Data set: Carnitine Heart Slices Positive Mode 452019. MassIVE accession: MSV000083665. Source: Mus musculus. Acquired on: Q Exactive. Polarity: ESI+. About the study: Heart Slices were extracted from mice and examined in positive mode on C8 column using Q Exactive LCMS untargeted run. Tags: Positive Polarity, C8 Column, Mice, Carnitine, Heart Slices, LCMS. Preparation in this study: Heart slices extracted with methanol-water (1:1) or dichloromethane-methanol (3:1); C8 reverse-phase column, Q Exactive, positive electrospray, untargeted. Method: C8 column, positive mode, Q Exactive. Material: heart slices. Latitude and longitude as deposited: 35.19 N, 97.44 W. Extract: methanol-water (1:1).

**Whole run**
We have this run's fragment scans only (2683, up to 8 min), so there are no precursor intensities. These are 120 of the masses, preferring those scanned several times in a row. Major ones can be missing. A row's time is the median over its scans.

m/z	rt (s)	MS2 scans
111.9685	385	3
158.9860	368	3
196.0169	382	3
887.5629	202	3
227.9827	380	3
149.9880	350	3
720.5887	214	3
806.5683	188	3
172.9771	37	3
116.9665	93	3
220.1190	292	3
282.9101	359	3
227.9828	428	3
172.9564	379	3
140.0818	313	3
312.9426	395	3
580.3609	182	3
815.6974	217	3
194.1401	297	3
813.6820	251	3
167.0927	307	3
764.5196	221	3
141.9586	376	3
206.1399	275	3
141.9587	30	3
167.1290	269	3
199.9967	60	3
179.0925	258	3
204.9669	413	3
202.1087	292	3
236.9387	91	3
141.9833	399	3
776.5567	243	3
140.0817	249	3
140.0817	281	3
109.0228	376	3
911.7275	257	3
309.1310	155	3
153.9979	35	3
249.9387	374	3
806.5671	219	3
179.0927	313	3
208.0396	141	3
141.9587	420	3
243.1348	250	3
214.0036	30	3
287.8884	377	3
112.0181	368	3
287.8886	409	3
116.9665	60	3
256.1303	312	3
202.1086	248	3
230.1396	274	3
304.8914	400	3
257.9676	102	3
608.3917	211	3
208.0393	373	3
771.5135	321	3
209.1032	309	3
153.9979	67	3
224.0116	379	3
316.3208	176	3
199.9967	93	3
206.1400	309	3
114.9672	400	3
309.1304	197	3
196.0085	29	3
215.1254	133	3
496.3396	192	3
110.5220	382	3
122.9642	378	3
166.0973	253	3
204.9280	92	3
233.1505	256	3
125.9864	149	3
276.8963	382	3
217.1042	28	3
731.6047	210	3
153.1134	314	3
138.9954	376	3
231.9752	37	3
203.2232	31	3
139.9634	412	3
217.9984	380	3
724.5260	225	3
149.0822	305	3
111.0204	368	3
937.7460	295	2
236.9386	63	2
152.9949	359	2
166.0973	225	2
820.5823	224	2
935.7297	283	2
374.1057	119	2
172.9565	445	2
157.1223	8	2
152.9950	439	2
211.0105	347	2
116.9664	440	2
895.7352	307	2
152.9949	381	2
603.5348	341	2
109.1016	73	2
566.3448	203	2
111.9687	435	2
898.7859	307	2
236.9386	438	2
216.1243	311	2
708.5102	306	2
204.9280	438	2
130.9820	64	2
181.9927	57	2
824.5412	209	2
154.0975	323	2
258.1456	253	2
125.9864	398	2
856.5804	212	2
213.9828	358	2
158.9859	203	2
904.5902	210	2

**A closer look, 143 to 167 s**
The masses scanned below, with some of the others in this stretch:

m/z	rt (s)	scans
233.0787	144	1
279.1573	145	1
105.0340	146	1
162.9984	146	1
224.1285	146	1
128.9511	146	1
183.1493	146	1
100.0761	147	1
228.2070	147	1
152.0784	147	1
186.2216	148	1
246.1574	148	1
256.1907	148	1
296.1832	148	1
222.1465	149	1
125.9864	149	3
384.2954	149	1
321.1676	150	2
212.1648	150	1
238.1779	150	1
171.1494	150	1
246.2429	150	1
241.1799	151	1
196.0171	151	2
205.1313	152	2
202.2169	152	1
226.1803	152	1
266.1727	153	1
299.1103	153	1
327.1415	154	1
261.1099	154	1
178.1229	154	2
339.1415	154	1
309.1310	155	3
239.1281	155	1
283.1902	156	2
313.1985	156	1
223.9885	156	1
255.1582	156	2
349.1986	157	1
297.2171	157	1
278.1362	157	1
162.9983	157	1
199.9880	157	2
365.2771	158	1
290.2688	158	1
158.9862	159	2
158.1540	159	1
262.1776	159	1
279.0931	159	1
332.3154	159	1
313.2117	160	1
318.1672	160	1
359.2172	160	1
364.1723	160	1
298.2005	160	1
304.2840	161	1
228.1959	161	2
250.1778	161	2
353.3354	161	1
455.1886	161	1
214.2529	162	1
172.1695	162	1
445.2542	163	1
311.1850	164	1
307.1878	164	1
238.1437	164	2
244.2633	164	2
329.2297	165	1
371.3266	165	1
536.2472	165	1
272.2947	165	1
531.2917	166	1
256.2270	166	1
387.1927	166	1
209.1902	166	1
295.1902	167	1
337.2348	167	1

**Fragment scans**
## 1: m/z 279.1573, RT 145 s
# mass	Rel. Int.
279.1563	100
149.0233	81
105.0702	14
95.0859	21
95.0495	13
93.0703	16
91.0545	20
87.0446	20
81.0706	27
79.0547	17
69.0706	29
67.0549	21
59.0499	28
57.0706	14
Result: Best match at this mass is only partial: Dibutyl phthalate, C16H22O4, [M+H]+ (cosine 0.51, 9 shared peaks). No formula scored well. By mass alone: 95.0859 C7H11+, 95.0495 C6H7O+, 93.0703 C7H9+, 87.0446 C4H7O2+, 81.0706 C6H9+, 79.0547 C6H7+, 69.0706 C5H9+, 67.0549 C5H7+, 59.0499 C3H7O+, 57.0706 C4H9+.

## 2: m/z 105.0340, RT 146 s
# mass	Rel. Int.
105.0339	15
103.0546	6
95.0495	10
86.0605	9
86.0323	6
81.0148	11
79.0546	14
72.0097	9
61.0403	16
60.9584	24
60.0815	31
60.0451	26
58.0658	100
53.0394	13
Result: Composition C7H5O+; not identified further. Possibly formed in the source.

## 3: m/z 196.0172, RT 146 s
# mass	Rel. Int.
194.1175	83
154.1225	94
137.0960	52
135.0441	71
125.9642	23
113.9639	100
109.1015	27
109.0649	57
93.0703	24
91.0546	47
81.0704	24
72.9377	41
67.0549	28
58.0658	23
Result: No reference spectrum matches. No formula scored well. By mass alone: 91.0546 C7H7+.

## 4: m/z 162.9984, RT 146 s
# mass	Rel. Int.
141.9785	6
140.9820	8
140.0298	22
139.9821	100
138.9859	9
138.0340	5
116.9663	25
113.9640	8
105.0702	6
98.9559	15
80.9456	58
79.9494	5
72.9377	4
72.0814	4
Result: Reads as inorganic or metal-containing ion. This scan alone may not settle the call.

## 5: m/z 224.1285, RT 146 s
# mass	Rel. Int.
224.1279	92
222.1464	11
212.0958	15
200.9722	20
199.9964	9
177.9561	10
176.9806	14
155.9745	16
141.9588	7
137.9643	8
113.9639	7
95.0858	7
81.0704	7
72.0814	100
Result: Best ion formula, uncertain: C12H18NO3+. Another ion of the same compound would help confirm this.
Peak assignments: m/z 72.0814 C4H10N+; m/z 81.0704 C6H9+; m/z 95.0858 C7H11+; m/z 224.1279 C12H18NO3+ precursor

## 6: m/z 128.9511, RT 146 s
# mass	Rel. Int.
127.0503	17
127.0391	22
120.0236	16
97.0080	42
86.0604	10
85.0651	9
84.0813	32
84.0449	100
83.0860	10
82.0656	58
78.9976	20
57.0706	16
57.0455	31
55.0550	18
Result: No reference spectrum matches. No formula scored well.

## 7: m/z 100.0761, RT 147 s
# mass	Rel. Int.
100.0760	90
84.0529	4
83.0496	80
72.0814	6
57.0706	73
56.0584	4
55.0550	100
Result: Composition C5H10NO+; not identified further.
Peak assignments: m/z 55.0550 C4H7+; m/z 57.0706 C4H9+; m/z 72.0814 C4H10N+; m/z 83.0496 C5H7O+; m/z 100.0760 C5H10NO+ precursor

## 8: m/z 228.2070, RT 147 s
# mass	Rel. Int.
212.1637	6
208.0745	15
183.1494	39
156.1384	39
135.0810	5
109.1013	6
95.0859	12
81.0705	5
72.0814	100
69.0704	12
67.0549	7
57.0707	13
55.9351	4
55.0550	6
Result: Composition C12H26N3O+; not identified further.
Peak assignments: m/z 55.0550 C4H7+; m/z 57.0707 C4H9+; m/z 67.0549 C5H7+; m/z 69.0704 C5H9+; m/z 72.0814 C4H10N+; m/z 81.0705 C6H9+; m/z 95.0859 C7H11+; m/z 109.1013 C8H13+; m/z 156.1384 C9H18NO+; m/z 183.1494 C10H19N2O+

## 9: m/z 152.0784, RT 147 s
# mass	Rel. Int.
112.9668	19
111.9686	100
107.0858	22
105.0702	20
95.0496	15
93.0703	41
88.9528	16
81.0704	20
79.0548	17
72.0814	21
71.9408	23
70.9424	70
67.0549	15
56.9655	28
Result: Best ion formula, uncertain: C9H11O2+. The selected precursor is its M+1 isotope peak.

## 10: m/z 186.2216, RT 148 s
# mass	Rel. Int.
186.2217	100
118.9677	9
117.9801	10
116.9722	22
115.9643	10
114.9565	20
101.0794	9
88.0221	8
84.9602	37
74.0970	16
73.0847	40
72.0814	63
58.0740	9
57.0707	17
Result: Best ion formula, uncertain: C12H28N+.

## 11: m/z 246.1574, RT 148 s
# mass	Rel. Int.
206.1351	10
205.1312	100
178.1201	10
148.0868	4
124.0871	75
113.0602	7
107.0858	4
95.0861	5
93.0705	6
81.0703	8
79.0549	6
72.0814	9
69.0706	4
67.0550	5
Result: Composition C12H21N3NaO+; not identified further. Another ion of the same compound would help confirm this.
Peak assignments: m/z 67.0550 C5H7+; m/z 69.0706 C5H9+; m/z 72.0814 C4H10N+; m/z 79.0549 C6H7+; m/z 81.0703 C6H9+; m/z 93.0705 C7H9+; m/z 95.0861 C7H11+; m/z 107.0858 C8H11+; m/z 124.0871 C6H10N3+; m/z 148.0868 C8H10N3+; m/z 178.1201 C9H17NNaO+; m/z 205.1312 C10H18N2NaO+

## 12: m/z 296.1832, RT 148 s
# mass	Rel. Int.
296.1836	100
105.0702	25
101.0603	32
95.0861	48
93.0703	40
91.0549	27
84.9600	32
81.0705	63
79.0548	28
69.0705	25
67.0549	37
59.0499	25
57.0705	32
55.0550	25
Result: Composition C14H27NNaO4+; not identified further. Another ion of the same compound would help confirm this.
Peak assignments: m/z 55.0550 C4H7+; m/z 57.0705 C4H9+; m/z 59.0499 C3H7O+; m/z 67.0549 C5H7+; m/z 69.0705 C5H9+; m/z 79.0548 C6H7+; m/z 81.0705 C6H9+; m/z 91.0549 C7H7+; m/z 93.0703 C7H9+; m/z 95.0861 C7H11+; m/z 101.0603 C5H9O2+; m/z 105.0702 C8H9+; m/z 296.1836 C14H27NNaO4+ precursor

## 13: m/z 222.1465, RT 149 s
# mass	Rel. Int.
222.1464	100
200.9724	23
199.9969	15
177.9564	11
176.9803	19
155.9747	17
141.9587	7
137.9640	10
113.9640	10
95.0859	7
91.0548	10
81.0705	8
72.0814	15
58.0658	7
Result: Composition C11H21NNaO2+; not identified further. Another ion of the same compound would help confirm this.

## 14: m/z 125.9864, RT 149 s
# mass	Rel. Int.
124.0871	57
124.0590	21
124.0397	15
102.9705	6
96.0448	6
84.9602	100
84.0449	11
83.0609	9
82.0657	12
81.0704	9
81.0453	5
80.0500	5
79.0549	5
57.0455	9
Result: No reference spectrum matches. No formula scored well.

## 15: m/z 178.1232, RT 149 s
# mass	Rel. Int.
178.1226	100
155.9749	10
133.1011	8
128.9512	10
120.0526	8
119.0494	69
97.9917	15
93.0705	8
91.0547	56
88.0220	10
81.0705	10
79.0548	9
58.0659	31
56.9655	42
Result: Best ion formula, uncertain: C11H16NO+. This scan alone may not settle the call.
Peak assignments: m/z 58.0659 C3H8N+; m/z 79.0548 C6H7+; m/z 81.0705 C6H9+; m/z 91.0547 C7H7+; m/z 93.0705 C7H9+; m/z 119.0494 C8H7O+; m/z 133.1011 C10H13+; m/z 178.1226 C11H16NO+ precursor

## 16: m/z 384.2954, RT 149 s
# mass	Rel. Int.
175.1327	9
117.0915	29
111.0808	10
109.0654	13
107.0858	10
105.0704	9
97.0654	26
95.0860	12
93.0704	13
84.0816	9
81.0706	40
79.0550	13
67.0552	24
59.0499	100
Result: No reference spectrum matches. No formula scored well. By mass alone: 117.0915 C6H13O2+, 111.0808 C7H11O+, 109.0654 C7H9O+, 107.0858 C8H11+, 105.0704 C8H9+, 97.0654 C6H9O+, 95.0860 C7H11+, 93.0704 C7H9+, 84.0816 C5H10N+, 81.0706 C6H9+, 79.0550 C6H7+, 67.0552 C5H7+, 59.0499 C3H7O+.

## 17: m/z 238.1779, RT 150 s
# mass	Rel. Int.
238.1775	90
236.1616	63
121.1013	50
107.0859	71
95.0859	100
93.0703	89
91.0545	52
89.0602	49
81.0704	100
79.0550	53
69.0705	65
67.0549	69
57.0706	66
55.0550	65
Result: Composition C12H25NNaO2+; not identified further. Another ion of the same compound would help confirm this.
Peak assignments: m/z 55.0550 C4H7+; m/z 57.0706 C4H9+; m/z 67.0549 C5H7+; m/z 69.0705 C5H9+; m/z 79.0550 C6H7+; m/z 81.0704 C6H9+; m/z 91.0545 C7H7+; m/z 93.0703 C7H9+; m/z 95.0859 C7H11+; m/z 107.0859 C8H11+; m/z 121.1013 C9H13+; m/z 238.1775 C12H25NNaO2+ precursor

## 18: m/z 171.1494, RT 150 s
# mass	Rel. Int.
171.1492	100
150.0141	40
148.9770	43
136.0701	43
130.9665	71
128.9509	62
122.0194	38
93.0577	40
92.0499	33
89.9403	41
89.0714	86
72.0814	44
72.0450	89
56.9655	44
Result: Composition C9H19N2O+; not identified further. This scan alone may not settle the call.

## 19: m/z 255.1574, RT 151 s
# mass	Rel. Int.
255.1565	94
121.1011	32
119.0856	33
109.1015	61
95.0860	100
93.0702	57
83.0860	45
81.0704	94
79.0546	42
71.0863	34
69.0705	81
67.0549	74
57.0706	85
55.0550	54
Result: Ion C12H24NaO4+, likely [M+Na]+ of C12H24O4; structure open.
Peak assignments: m/z 55.0550 C4H7+; m/z 57.0706 C4H9+; m/z 67.0549 C5H7+; m/z 69.0705 C5H9+; m/z 71.0863 C5H11+; m/z 79.0546 C6H7+; m/z 81.0704 C6H9+; m/z 83.0860 C6H11+; m/z 93.0702 C7H9+; m/z 95.0860 C7H11+; m/z 109.1015 C8H13+; m/z 119.0856 C9H11+; m/z 121.1011 C9H13+; m/z 255.1565 C12H24NaO4+ precursor

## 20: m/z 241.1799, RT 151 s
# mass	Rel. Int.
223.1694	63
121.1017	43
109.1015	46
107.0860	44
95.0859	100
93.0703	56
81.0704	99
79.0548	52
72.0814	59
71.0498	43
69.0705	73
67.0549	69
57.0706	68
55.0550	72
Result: Ion C14H25O3+, likely [M+H]+ of C14H24O3; structure open.
Peak assignments: m/z 55.0550 C4H7+; m/z 57.0706 C4H9+; m/z 67.0549 C5H7+; m/z 69.0705 C5H9+; m/z 71.0498 C4H7O+; m/z 79.0548 C6H7+; m/z 81.0704 C6H9+; m/z 93.0703 C7H9+; m/z 95.0859 C7H11+; m/z 107.0860 C8H11+; m/z 109.1015 C8H13+; m/z 121.1017 C9H13+; m/z 223.1694 C14H23O2+

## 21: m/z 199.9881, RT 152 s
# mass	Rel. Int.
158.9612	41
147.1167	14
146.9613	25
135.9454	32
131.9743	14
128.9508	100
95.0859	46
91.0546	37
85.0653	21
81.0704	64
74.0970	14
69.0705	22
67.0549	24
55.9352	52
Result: Probably not a sample metabolite as such: iron adduct ion, FeC5H8N2O3+.

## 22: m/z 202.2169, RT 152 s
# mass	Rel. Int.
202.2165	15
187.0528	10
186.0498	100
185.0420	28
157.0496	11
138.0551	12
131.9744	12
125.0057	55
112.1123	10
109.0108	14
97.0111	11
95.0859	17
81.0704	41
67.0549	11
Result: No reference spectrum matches. No formula scored well.

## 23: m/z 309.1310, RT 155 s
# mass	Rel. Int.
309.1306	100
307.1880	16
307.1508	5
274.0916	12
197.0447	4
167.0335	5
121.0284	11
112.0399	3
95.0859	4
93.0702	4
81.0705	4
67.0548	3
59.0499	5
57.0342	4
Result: Ion C14H22NaO6+, likely [M+Na]+ of C14H22O6; structure open. Another ion of the same compound would help confirm this.
Peak assignments: m/z 57.0342 C3H5O+; m/z 59.0499 C3H7O+; m/z 67.0548 C5H7+; m/z 81.0705 C6H9+; m/z 93.0702 C7H9+; m/z 95.0859 C7H11+; m/z 121.0284 C7H5O2+; m/z 167.0335 C8H7O4+; m/z 197.0447 C9H9O5+; m/z 309.1306 C14H22NaO6+ precursor

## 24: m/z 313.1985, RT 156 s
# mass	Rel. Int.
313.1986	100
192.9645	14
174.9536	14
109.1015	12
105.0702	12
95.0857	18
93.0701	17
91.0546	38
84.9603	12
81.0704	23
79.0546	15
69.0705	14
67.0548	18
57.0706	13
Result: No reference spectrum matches. No formula scored well. By mass alone: 109.1015 C8H13+, 105.0702 C8H9+, 95.0857 C7H11+, 93.0701 C7H9+, 91.0546 C7H7+, 81.0704 C6H9+, 79.0546 C6H7+, 69.0705 C5H9+, 67.0548 C5H7+, 57.0706 C4H9+.

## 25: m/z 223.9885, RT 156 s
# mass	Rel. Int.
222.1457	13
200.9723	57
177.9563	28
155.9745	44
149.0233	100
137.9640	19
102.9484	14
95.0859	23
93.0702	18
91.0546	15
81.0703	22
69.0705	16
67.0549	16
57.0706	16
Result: Probably not a sample metabolite as such: iron adduct ion, FeC8H7N3Na+. This scan alone may not settle the call.

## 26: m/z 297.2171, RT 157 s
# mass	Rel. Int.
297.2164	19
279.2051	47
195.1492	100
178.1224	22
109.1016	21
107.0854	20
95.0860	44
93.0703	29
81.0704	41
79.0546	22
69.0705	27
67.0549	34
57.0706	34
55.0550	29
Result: Best ion formula, uncertain: C16H29N2O3+. Another ion of the same compound would help confirm this.
Peak assignments: m/z 55.0550 C4H7+; m/z 57.0706 C4H9+; m/z 67.0549 C5H7+; m/z 69.0705 C5H9+; m/z 79.0546 C6H7+; m/z 81.0704 C6H9+; m/z 93.0703 C7H9+; m/z 95.0860 C7H11+; m/z 107.0854 C8H11+; m/z 109.1016 C8H13+; m/z 178.1224 C11H16NO+; m/z 195.1492 C11H19N2O+; m/z 297.2164 C16H29N2O3+ precursor

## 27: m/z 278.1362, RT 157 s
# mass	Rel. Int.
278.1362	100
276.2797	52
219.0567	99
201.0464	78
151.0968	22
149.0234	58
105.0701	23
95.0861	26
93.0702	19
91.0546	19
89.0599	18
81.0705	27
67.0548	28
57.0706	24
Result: Best ion formula, uncertain: C13H21NNaO4+. Another ion of the same compound would help confirm this.
Peak assignments: m/z 57.0706 C4H9+; m/z 67.0548 C5H7+; m/z 81.0705 C6H9+; m/z 89.0599 C4H9O2+; m/z 91.0546 C7H7+; m/z 93.0702 C7H9+; m/z 95.0861 C7H11+; m/z 105.0701 C8H9+; m/z 149.0234 C8H5O3+; m/z 151.0968 C6H15O4+; m/z 278.1362 C13H21NNaO4+ precursor

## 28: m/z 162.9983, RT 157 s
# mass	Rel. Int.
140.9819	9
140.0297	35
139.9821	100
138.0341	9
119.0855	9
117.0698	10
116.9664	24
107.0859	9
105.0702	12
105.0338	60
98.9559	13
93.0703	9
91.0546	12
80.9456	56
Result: Reads as inorganic or metal-containing ion. This scan alone may not settle the call.

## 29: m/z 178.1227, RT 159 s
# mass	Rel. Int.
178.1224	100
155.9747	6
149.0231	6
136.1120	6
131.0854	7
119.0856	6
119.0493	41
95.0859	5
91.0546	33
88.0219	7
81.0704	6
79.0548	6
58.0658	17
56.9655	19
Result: Ion C11H16NO+, likely [M+H]+ of C11H15NO; structure open.
Peak assignments: m/z 58.0658 C3H8N+; m/z 79.0548 C6H7+; m/z 81.0704 C6H9+; m/z 91.0546 C7H7+; m/z 95.0859 C7H11+; m/z 119.0493 C8H7O+; m/z 119.0856 C9H11+; m/z 131.0854 C10H11+; m/z 136.1120 C9H14N+; m/z 178.1224 C11H16NO+ precursor

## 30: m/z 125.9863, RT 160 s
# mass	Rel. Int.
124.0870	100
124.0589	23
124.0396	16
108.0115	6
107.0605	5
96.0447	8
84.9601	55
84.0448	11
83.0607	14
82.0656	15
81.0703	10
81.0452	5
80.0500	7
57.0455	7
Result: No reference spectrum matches. No formula scored well.

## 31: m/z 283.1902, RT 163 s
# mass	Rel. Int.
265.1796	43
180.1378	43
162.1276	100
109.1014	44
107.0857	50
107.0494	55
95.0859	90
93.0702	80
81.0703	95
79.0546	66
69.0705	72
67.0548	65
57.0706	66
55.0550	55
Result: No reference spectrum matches. No formula scored well. Mass differences fit H2O to 265.1796. By mass alone: 162.1276 C11H16N+, 109.1014 C8H13+, 107.0857 C8H11+, 107.0494 C7H7O+, 95.0859 C7H11+, 93.0702 C7H9+, 81.0703 C6H9+, 79.0546 C6H7+, 69.0705 C5H9+, 67.0548 C5H7+, 57.0706 C4H9+, 55.0550 C4H7+.

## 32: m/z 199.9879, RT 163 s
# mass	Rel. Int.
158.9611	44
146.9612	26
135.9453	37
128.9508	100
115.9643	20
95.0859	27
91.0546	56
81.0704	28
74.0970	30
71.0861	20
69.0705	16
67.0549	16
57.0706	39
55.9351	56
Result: Probably not a sample metabolite as such: iron adduct ion, FeC5H8N2O3+.

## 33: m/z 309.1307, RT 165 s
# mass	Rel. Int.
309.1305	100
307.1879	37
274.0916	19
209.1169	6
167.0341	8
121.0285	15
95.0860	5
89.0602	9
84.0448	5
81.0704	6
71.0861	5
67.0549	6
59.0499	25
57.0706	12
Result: Best ion formula, uncertain: C12H17N6O4+. The call may need more than this one scan.
Peak assignments: m/z 57.0706 C4H9+; m/z 59.0499 C3H7O+; m/z 67.0549 C5H7+; m/z 71.0861 C5H11+; m/z 81.0704 C6H9+; m/z 84.0448 C4H6NO+; m/z 89.0602 C4H9O2+; m/z 95.0860 C7H11+; m/z 121.0285 C7H5O2+; m/z 167.0341 C8H7O4+; m/z 209.1169 C10H15N3O2+•; m/z 309.1305 C12H17N6O4+ precursor
Candidates for C12H16N6O4 [M+H]+, with the chance of each: NECA, CCNC(=O)C1OC(n2cnc3c(N)ncnc32)C(O)C1O (17%); not listed (83%)

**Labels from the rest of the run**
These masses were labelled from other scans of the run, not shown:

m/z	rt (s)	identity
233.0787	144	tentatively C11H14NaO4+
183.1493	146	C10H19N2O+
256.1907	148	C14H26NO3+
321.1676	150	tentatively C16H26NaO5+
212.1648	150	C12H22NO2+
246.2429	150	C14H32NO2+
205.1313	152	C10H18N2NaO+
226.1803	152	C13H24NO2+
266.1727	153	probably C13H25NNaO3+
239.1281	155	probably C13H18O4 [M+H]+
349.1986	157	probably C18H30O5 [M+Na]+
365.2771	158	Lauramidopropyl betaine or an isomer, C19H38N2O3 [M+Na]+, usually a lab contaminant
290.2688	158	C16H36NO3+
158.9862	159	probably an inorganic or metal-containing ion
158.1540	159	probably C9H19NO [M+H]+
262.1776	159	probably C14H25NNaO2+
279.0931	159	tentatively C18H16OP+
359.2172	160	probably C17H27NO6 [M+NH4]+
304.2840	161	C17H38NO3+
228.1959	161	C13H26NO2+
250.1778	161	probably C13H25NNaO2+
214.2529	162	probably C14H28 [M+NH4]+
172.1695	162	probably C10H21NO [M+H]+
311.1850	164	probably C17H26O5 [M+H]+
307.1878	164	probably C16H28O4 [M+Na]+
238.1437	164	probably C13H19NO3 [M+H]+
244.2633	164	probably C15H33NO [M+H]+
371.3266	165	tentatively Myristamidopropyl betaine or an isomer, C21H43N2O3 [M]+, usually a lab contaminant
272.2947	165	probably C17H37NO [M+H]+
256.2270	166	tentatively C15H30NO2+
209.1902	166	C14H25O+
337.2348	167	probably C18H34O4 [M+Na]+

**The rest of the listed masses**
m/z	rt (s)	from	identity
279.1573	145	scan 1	no label
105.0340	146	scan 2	probably C7H5O+
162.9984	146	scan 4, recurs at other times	probably an inorganic or metal-containing ion (perhaps background, or a peak's tail)
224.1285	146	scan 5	tentatively C12H18NO3+
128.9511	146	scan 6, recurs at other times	no label (perhaps background, or a peak's tail)
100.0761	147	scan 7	C5H10NO+
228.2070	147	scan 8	C12H26N3O+
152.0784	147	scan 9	perhaps an isotope peak of C9H11O2+
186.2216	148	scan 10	tentatively C12H28N+
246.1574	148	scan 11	probably C12H21N3NaO+
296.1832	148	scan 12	probably C14H27NNaO4+
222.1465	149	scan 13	probably C11H21NNaO2+
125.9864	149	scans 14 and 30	no label
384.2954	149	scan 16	no label
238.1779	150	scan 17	probably C12H25NNaO2+
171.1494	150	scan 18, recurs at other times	probably C9H19N2O+ (perhaps background, or a peak's tail)
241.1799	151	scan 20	probably C14H24O3 [M+H]+
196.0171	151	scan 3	no label
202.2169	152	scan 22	no label
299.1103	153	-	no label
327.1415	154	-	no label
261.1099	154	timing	probably [M+Na]+ of the molecule that gives 239.1281 (C13H18O4)
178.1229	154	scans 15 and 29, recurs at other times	probably C11H15NO [M+H]+ (perhaps background, or a peak's tail)
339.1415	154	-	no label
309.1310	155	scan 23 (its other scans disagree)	probably C14H22O6 [M+Na]+
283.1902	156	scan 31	no label
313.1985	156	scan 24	no label
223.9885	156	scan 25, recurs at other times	probably an iron adduct ion (perhaps background, or a peak's tail)
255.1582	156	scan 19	probably C12H24O4 [M+Na]+
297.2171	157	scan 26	tentatively C16H29N2O3+
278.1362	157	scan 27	tentatively C13H21NNaO4+
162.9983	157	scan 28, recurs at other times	probably an inorganic or metal-containing ion (perhaps background, or a peak's tail)
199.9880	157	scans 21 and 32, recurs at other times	probably an iron adduct ion (perhaps background, or a peak's tail)
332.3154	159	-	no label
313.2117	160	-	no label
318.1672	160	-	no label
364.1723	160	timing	probably [M+Na]+ of the molecule that gives 359.2172 (C17H27NO6)
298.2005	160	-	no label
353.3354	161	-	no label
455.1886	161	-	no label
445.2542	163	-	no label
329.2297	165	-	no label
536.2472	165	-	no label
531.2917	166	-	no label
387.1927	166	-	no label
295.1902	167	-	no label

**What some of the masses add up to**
- At 155 s, 2 masses probably come from one molecule, C13H18O4: 239.1281 [M+H]+ and 261.1099 [M+Na]+.
- At 160 s, 2 masses probably come from one molecule, C17H27NO6: 359.2172 [M+NH4]+ and 364.1723 [M+Na]+.